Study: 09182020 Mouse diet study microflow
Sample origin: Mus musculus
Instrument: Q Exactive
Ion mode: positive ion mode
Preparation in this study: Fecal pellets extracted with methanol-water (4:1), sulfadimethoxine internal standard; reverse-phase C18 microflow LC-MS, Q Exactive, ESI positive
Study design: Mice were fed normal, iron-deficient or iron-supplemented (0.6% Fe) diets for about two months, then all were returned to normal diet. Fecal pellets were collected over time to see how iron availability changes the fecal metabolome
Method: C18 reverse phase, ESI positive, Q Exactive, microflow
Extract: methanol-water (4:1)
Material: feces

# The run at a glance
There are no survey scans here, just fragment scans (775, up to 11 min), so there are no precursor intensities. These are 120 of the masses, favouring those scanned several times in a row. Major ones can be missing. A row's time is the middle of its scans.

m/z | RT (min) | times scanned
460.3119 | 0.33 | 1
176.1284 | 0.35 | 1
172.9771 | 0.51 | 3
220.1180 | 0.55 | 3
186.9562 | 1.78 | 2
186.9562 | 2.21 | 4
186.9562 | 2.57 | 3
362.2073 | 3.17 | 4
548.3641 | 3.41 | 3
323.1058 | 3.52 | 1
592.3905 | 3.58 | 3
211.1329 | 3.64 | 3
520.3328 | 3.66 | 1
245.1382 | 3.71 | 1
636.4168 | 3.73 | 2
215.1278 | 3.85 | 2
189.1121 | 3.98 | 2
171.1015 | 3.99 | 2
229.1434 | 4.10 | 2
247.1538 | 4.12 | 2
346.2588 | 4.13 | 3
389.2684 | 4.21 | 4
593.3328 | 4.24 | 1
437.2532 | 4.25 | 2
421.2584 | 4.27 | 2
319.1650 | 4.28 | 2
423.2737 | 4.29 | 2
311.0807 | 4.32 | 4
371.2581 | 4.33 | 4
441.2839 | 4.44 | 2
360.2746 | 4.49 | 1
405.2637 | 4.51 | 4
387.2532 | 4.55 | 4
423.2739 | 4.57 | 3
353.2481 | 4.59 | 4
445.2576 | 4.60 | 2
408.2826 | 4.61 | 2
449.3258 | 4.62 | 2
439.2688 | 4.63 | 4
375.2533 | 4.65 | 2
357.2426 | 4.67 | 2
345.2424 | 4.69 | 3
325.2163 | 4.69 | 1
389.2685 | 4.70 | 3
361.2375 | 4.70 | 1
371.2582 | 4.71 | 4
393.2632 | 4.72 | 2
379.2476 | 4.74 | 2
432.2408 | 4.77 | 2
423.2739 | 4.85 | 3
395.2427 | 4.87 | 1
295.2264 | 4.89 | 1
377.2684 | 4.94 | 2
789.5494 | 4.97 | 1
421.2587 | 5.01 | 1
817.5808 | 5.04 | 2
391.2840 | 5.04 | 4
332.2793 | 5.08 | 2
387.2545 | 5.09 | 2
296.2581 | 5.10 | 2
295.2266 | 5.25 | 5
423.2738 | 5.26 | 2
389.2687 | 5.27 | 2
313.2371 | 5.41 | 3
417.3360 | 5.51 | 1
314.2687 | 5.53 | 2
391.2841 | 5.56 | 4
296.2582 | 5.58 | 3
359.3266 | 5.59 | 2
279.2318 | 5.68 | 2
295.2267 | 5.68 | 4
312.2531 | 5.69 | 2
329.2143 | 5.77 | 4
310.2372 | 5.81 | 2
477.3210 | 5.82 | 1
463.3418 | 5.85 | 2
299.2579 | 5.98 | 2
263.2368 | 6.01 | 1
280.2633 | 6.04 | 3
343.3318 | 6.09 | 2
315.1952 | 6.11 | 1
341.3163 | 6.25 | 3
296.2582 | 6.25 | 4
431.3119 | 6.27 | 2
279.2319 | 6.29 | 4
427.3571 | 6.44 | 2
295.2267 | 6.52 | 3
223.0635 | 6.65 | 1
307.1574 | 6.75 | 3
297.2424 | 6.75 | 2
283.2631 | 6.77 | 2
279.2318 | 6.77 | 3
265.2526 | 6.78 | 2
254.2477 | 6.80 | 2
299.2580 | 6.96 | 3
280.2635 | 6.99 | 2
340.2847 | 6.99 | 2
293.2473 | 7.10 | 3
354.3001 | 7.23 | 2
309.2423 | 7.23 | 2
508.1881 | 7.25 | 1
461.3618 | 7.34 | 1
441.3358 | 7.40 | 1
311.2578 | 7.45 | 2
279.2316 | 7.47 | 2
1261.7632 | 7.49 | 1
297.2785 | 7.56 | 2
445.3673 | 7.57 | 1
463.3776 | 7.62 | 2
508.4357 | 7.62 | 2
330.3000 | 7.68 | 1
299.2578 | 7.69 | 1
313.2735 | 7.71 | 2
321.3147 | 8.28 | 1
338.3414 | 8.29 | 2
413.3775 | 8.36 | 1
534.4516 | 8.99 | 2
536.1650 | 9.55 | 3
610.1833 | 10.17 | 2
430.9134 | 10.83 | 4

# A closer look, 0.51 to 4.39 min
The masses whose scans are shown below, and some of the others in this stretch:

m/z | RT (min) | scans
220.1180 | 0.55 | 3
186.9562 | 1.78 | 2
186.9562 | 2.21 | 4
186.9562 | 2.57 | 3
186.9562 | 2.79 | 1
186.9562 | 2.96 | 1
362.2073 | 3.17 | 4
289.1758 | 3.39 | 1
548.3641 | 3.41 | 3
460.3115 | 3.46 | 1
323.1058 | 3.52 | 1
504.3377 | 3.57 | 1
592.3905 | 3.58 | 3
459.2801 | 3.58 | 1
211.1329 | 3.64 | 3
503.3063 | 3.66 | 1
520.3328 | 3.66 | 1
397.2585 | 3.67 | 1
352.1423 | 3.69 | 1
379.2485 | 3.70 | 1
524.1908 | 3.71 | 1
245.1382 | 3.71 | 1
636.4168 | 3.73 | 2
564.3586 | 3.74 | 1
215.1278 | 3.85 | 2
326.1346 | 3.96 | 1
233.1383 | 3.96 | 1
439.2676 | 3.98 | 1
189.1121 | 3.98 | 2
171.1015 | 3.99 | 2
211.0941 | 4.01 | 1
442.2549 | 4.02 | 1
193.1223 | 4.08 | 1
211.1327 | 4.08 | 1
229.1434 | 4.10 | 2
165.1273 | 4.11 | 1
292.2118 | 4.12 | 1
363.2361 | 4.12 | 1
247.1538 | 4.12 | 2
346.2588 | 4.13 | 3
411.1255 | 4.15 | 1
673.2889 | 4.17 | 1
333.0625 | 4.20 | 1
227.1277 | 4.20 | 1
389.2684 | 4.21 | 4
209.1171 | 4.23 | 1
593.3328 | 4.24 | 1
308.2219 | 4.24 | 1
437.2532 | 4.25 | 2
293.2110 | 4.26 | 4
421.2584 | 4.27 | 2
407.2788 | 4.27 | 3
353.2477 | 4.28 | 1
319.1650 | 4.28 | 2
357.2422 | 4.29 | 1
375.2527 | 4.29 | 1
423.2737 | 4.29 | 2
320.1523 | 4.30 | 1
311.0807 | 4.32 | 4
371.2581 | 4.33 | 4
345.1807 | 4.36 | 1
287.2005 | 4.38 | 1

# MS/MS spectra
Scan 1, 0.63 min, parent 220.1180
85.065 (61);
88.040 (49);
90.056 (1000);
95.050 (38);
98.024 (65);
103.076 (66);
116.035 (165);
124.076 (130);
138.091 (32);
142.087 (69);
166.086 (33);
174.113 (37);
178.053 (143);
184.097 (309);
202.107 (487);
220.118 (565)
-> Neutral formula C9H17NO5 ([M+H]+); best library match pantothenic acid, SMILES CC(C)(CO)C(O)C(=O)NCCC(=O)O. Isomers are not excluded. Belongs to Organic oxygen compounds / Organooxygen compounds.

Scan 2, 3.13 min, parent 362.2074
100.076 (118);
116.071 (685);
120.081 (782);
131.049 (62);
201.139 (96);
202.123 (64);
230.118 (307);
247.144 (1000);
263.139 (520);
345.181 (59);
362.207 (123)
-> [M+H]+ of C19H27N3O4; a weak lead is Val-Phe-Pro, CC(C)C(N)C(=O)NC(Cc1ccccc1)C(=O)N1CCCC1C(=O)O or something close to it. (p = 0.52) Class: Carboxylic acids and derivatives.

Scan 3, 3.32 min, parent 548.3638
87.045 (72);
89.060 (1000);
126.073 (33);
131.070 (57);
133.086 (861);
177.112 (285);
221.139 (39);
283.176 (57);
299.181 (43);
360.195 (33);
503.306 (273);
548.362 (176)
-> Likely formula C24H50O12 ([M+NH4]+, ion C24H54NO12+). (p = 0.94). Class: Organooxygen compounds.
Possible structures for C24H50O12 [M+NH4]+ (probability): CCOCCOCCOCCOCCOCCOCCOCCOCCOCCOCCOCCO (in silico): 13%; none of these: 87%

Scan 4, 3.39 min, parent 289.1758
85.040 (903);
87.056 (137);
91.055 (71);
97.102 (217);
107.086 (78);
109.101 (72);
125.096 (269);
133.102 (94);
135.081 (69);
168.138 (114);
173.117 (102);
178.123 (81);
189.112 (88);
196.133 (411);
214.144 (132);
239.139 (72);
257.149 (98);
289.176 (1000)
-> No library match. Ranked ion formulas (unconfirmed): C13H25N2O5+, score 0.51. The first would be C13H24N2O5 as [M+H]+. Precursor loses C2H5NO2 to 214.144. Fragments with one fitting formula: 168.138 C10H18NO+, 125.096 C8H13O+, 97.102 C7H13+, 87.056 C3H7N2O+, 85.040 C3H5N2O+.

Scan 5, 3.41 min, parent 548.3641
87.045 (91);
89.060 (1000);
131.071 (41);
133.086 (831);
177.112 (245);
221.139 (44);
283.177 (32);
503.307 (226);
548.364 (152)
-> Likely formula C24H50O12 ([M+NH4]+, ion C24H54NO12+). (p = 0.94). Class: Organooxygen compounds.
Possible structures for C24H50O12 [M+NH4]+ (probability): CCOCCOCCOCCOCCOCCOCCOCCOCCOCCOCCOCCO (in silico): 13%; none of these: 87%

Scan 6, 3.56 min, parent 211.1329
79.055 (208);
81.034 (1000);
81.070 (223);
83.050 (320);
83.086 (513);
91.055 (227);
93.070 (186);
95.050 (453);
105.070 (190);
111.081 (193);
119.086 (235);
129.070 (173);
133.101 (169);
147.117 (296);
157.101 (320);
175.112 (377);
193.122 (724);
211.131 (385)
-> Ion formula C12H19O3+; adduct and structure open. (p = 1.00).
Possible structures for C12H18O3 [M+H]+ (probability): 2-furan-octanoic acid, O=C(O)CCCCCCCc1ccco1: 35%; none of these: 65%

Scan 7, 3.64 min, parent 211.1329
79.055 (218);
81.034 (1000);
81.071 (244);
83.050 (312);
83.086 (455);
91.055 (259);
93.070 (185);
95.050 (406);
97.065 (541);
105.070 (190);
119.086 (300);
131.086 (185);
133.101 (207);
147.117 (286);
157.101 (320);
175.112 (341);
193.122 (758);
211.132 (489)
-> Ion formula C12H19O3+; adduct and structure open. (p = 1.00).
Possible structures for C12H18O3 [M+H]+ (probability): 2-furan-octanoic acid, O=C(O)CCCCCCCc1ccco1: 35%; none of these: 65%

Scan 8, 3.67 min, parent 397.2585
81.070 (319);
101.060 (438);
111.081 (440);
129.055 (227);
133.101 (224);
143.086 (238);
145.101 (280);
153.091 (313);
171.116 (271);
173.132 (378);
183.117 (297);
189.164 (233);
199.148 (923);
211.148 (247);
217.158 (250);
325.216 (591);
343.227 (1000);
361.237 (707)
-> Best ion formula, uncertain: C22H37O6+. (p = 0.87)

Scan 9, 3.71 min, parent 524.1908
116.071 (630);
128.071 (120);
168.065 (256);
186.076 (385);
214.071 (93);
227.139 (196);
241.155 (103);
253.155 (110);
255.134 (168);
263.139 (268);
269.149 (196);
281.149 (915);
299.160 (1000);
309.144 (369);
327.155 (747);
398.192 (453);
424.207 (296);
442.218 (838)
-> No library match. Formula: undetermined. Fragments with one fitting formula: 168.065 C8H10NO3+, 128.071 C6H10NO2+, 116.071 C5H10NO2+.

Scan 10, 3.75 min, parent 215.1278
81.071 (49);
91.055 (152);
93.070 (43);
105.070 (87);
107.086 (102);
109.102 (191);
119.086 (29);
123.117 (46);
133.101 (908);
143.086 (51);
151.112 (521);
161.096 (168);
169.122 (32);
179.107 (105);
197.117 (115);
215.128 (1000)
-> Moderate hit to 2-Undecenedioic acid, O=C(O)C=CCCCCCCCC(=O)O; C11H18O4 as [M+H]+. The formula is firmer than the structure. Belongs to Lipids and lipid-like molecules > Fatty Acyls.

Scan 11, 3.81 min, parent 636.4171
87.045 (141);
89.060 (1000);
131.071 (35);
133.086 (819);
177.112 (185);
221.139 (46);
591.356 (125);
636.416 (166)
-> Likely formula C28H58O14 ([M+NH4]+, ion C28H62NO14+). (p = 0.94). Class: Organooxygen compounds.
Possible structures for C28H58O14 [M+NH4]+ (probability): CCOCCOCCOCCOCCOCCOCCOCCOCCOCCOCCOCCOCCOCCO: 19%; OCCOCCOCCOCCOCCOCCOCCCCOCCOCCOCCOCCOCCOCCO (in silico): 13%; none of these: 68%

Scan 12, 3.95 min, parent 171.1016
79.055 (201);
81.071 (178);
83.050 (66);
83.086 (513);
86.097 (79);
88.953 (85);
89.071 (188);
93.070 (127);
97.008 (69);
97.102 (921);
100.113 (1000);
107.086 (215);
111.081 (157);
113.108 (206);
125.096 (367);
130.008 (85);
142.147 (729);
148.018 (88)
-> Ion formula C9H15O3+; adduct and structure open. (p = 1.00).
Possible structures (probability): Azelaic acid, O=C(O)CCCCCCCC(=O)O as [M+H-H2O]+: 21%; oxecane-2,10-dione, O=C1CCCCCCCC(=O)O1 as [M+H]+: 6%; none of these: 73%

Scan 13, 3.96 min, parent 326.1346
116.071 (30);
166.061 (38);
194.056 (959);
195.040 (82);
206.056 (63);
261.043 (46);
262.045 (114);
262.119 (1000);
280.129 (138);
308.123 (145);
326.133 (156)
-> Likely formula C14H19N3O6 ([M+H]+, ion C14H20N3O6+). (p = 0.87) Class: Carboxylic acids and derivatives.

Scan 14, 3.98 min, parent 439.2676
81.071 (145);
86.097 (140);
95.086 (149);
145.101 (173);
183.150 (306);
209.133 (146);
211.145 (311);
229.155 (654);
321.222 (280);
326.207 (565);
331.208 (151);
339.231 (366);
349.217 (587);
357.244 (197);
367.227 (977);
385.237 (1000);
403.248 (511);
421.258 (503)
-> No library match. Ranked ion formulas (unconfirmed): C23H36N4NaO3+, score 0.10. Precursor loses H2O to 421.258, 2 H2O to 403.248, 3 H2O to 385.237. Fragments with one fitting formula: 145.101 C11H13+, 95.086 C7H11+, 86.097 C5H12N+.

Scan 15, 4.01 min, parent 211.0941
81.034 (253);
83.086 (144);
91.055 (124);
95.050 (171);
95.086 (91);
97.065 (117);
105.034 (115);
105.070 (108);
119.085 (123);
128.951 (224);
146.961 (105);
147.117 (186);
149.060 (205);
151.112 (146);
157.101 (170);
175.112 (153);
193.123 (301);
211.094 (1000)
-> Ion formula C9H16NaO4+; adduct and structure open. (p = 0.98) Class: Fatty Acyls. This ion alone may not settle the call.

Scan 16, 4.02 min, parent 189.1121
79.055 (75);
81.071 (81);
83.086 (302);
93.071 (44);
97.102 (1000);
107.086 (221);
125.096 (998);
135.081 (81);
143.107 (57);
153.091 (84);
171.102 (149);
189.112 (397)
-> Level 2: Azelaic acid | C9H16O4 | [M+H]+ | O=C(O)CCCCCCCC(=O)O Stereochemistry is not determined. Belongs to Fatty Acyls.

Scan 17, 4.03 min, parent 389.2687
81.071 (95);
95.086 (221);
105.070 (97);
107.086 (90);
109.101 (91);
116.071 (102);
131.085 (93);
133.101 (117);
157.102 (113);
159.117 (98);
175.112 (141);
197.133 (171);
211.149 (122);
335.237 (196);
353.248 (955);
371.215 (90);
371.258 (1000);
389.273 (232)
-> Ion formula C24H37O4+; adduct and structure open. (p = 1.00). Class: Steroids and steroid derivatives.
Possible structures (probability): 9(11),(5beta)-Cholenic acid-3alpha-ol-12-one, CC(CCC(=O)O)C1CCC2C3CCC4CC(O)CCC4(C)C3=CC(=O)C12C as [M+H]+: 6%; 3beta,7alpha,12alpha-Trihydroxychol-5-en-24-oic Acid, CC(CCC(=O)O)C1CCC2C3C(O)C=C4CC(O)CCC4(C)C3CC(O)C12C as [M+H-H2O]+: 5%; none of these: 89%

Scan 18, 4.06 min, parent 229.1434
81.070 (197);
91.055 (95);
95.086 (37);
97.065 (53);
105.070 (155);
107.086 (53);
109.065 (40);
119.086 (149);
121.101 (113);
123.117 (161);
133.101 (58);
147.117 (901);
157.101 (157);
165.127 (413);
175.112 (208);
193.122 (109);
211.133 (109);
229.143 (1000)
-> C12H20O4, [M+H]+: FA 12:2;O2 or an isomer (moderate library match). Compound class: fatty acid.

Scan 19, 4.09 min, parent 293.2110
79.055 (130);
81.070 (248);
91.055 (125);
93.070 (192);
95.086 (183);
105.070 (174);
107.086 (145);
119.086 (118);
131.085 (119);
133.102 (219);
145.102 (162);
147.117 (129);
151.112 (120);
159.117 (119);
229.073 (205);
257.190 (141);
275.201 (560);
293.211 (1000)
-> Ion formula C18H29O3+; adduct and structure open. (p = 1.00) Class: Fatty Acyls.

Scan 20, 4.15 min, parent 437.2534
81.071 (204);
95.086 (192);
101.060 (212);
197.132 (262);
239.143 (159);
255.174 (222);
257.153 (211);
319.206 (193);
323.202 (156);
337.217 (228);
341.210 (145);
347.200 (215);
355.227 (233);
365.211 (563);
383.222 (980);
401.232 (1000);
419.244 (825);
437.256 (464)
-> Likely formula C24H36O7 ([M+H]+, ion C24H37O7+). (p = 0.89)

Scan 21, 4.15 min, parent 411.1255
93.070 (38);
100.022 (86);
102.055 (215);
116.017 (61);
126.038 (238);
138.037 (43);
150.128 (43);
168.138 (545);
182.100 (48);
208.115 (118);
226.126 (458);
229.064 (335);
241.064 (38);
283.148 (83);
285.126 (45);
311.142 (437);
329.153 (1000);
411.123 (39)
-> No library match. Formula: undetermined. Fragments with one fitting formula: 168.138 C10H18NO+, 102.055 C4H8NO2+.

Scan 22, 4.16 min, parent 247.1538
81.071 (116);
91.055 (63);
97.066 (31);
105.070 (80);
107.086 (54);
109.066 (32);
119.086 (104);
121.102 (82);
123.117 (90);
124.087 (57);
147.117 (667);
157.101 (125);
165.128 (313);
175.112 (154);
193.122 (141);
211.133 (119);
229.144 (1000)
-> Likely formula C12H22O5 ([M+H]+, ion C12H23O5+). (p = 1.00).
Possible structures for C12H22O5 [M+H]+ (probability): 3-hydroxydodecanedioic acid, O=C(O)CCCCCCCCC(O)CC(=O)O: 43%; 6-hydroxydodecanedioic acid, O=C(O)CCCCCC(O)CCCCC(=O)O: 8%; 5-hydroxydodecanedioic acid, O=C(O)CCCCCCC(O)CCCC(=O)O: 5%; none of these: 44%

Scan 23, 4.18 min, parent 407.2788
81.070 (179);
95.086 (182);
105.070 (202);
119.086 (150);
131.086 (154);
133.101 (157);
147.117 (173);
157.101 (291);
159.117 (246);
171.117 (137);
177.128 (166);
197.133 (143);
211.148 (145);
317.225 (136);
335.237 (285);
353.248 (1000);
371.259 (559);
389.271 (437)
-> Level 2: C24H38O5 | [M+H]+ | CC(CCC(=O)O)C1CCC2C3C(=O)C(O)C4CC(O)CCC4(C)C3CCC12C Stereochemistry is not determined.

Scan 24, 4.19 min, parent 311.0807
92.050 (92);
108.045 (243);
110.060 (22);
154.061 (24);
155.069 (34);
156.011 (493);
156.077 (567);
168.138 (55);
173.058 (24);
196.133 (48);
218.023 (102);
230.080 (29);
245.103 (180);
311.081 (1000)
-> C12H14N4O4S, seen as [M+H]+. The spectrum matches Sulfadimethoxine, COc1cc(NS(=O)(=O)c2ccc(N)cc2)nc(OC)n1 (MSI level 2). No standard was run, so an isomer is possible. Class: Benzenoids / Benzene and substituted derivatives.

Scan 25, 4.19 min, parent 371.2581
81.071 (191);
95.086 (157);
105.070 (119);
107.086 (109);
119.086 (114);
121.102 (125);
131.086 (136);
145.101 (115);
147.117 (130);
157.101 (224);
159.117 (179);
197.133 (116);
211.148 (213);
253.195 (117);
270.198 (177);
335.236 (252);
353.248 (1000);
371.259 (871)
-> Comes out with scan 23, and together they fit one molecule, C24H38O5, as [M+H]+ there and [M+H-2H2O]+ here. That would make the ion C24H35O3+.

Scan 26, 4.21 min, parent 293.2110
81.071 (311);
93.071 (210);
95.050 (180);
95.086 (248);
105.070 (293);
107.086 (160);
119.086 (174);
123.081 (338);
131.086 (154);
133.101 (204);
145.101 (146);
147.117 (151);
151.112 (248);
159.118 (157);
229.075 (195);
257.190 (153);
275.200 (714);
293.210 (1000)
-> Ion formula C18H29O3+; adduct and structure open. (p = 1.00) Class: Fatty Acyls.

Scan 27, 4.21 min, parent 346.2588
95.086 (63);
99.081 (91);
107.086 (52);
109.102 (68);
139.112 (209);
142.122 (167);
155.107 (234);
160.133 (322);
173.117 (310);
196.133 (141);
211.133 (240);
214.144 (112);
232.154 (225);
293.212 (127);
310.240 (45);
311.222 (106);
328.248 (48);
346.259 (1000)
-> Likely formula C18H35NO5 ([M+H]+, ion C18H36NO5+). (p = 0.88)

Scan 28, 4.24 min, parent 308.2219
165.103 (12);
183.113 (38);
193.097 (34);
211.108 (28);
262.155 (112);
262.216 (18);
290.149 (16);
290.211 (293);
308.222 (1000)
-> [M+H]+ of C18H29NO3; best candidate, uncertain: O=C(O)CC1(CN2CC3(CCCCC3)CC2=O)CCCCC1. (p = 0.57).
Possible structures for C18H29NO3 [M+H]+ (probability): O=C(O)CC1(CN2CC3(CCCCC3)CC2=O)CCCCC1: 57%; none of these: 43%

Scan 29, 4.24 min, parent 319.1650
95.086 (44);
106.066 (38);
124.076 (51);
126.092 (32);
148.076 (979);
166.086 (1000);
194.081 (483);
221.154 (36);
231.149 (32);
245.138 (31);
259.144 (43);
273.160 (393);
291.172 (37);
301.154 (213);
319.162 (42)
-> Likely formula C17H22N2O4 ([M+H]+, ion C17H23N2O4+). (p = 0.94)

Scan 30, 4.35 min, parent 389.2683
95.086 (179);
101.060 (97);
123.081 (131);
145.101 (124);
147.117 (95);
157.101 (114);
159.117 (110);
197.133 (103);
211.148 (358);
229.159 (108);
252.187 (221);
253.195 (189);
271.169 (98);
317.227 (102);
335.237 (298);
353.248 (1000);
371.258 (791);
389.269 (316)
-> Elutes with scan 23, and the two masses fit one molecule, C24H38O5, as [M+H]+ there and [M+H-H2O]+ here. That would make the ion C24H37O4+.

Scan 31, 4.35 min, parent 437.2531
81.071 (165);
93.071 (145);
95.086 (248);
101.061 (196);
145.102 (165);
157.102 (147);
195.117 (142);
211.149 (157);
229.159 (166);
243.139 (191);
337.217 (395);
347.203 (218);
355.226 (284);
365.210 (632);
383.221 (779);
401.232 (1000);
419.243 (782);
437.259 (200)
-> Likely formula C24H36O7 ([M+H]+, ion C24H37O7+). (p = 0.89)

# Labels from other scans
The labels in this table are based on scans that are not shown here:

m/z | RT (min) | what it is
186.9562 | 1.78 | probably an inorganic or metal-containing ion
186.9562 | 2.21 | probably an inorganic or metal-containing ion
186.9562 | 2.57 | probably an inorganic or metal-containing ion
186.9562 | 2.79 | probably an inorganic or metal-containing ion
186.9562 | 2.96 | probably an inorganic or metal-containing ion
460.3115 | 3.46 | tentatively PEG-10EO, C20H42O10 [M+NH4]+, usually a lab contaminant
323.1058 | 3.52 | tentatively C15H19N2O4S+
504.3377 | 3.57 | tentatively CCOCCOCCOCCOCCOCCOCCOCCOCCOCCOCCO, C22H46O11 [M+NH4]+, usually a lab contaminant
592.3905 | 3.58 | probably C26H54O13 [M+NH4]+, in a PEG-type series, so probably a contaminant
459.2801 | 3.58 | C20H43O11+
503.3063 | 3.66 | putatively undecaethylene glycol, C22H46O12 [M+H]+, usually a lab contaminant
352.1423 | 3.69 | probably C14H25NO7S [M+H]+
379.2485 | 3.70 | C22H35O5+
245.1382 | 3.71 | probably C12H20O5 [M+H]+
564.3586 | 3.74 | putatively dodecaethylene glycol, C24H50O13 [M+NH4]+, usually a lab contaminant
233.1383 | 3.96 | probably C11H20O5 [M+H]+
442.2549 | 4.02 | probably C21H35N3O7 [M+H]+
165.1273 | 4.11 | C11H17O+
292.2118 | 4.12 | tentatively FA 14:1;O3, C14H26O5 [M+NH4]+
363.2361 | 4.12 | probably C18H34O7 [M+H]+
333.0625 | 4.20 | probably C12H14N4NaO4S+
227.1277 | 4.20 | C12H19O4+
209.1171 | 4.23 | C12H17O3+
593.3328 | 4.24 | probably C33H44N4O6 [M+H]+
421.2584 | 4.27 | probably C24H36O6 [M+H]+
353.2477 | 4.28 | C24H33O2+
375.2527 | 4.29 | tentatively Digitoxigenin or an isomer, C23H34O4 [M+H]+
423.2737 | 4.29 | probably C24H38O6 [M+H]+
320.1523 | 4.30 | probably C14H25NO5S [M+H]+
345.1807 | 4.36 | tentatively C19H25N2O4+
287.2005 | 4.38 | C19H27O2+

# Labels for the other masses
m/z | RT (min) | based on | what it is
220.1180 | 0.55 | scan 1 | putatively pantothenic acid, C9H17NO5 [M+H]+
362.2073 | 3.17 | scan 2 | tentatively Val-Phe-Pro or an isomer, C19H27N3O4 [M+H]+
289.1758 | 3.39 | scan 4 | unknown
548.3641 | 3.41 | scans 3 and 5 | probably C24H50O12 [M+NH4]+, in a PEG-type series, so probably a contaminant
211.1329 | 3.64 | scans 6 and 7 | C12H19O3+
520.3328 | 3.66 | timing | probably [M+NH4]+ of the molecule that gives 503.3063 (putatively undecaethylene glycol), usually a lab contaminant
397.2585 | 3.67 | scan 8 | tentatively C22H37O6+
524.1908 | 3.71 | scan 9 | unknown
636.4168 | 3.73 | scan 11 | probably C28H58O14 [M+NH4]+, in a PEG-type series, so probably a contaminant
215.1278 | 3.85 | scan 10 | tentatively 2-Undecenedioic acid or an isomer, C11H18O4 [M+H]+
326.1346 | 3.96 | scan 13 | probably C14H19N3O6 [M+H]+
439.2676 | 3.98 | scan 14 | unknown
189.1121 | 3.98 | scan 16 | putatively Azelaic acid, C9H16O4 [M+H]+
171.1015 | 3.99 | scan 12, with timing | probably [M+H-H2O]+ of the molecule that gives 189.1121 (putatively Azelaic acid)
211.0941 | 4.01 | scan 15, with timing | probably [M+Na]+ of the molecule that gives 189.1121 (putatively Azelaic acid)
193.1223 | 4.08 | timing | probably [M+H-2H2O]+ of the molecule that gives 229.1434 (tentatively FA 12:2;O2 or an isomer)
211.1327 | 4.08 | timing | probably [M+H-H2O]+ of the molecule that gives 229.1434 (tentatively FA 12:2;O2 or an isomer)
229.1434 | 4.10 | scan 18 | tentatively FA 12:2;O2 or an isomer, C12H20O4 [M+H]+
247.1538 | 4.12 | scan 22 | probably C12H22O5 [M+H]+
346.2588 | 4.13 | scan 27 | probably C18H35NO5 [M+H]+
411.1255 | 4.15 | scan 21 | unknown
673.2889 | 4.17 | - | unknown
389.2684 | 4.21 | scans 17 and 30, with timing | probably [M+H-H2O]+ of the molecule that gives 407.2788 (C24H38O5)
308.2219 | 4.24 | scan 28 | tentatively O=C(O)CC1(CN2CC3(CCCCC3)CC2=O)CCCCC1, C18H29NO3 [M+H]+
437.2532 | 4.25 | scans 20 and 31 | probably C24H36O7 [M+H]+
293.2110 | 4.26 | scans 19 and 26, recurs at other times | C18H29O3+ (perhaps background, or a peak's tail)
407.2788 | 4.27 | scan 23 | putatively CC(CCC(=O)O)C1CCC2C3C(=O)C(O)C4CC(O)CCC4(C)C3CCC12C, C24H38O5 [M+H]+
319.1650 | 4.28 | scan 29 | probably C17H22N2O4 [M+H]+
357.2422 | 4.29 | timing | probably [M+H-H2O]+ of the molecule that gives 375.2527 (tentatively Digitoxigenin or an isomer)
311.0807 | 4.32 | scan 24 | putatively Sulfadimethoxine, C12H14N4O4S [M+H]+, often an added standard
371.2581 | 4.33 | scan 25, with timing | probably [M+H-2H2O]+ of the molecule that gives 407.2788 (C24H38O5)

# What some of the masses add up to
- At 3.66 min, 2 masses probably come from one molecule, putatively undecaethylene glycol (C22H46O12), usually a lab contaminant: 503.3063 [M+H]+ and 520.3328 [M+NH4]+.
- At 3.98 min, 3 masses probably come from one molecule, putatively Azelaic acid (C9H16O4): 189.1121 [M+H]+, 211.0941 [M+Na]+ and 171.1015 [M+H-H2O]+.
- At 4.10 min, 3 masses probably come from one molecule, tentatively FA 12:2;O2 or an isomer (C12H20O4): 229.1434 [M+H]+, 211.1327 [M+H-H2O]+ and 193.1223 [M+H-2H2O]+.
- At 4.27 min, 3 masses probably come from one molecule, putatively CC(CCC(=O)O)C1CCC2C3C(=O)C(O)C4CC(O)CCC4(C)C3CCC12C (C24H38O5): 407.2788 [M+H]+, 389.2684 [M+H-H2O]+ and 371.2581 [M+H-2H2O]+.
- At 4.29 min, 2 masses probably come from one molecule, tentatively Digitoxigenin or an isomer (C23H34O4): 375.2527 [M+H]+ and 357.2422 [M+H-H2O]+.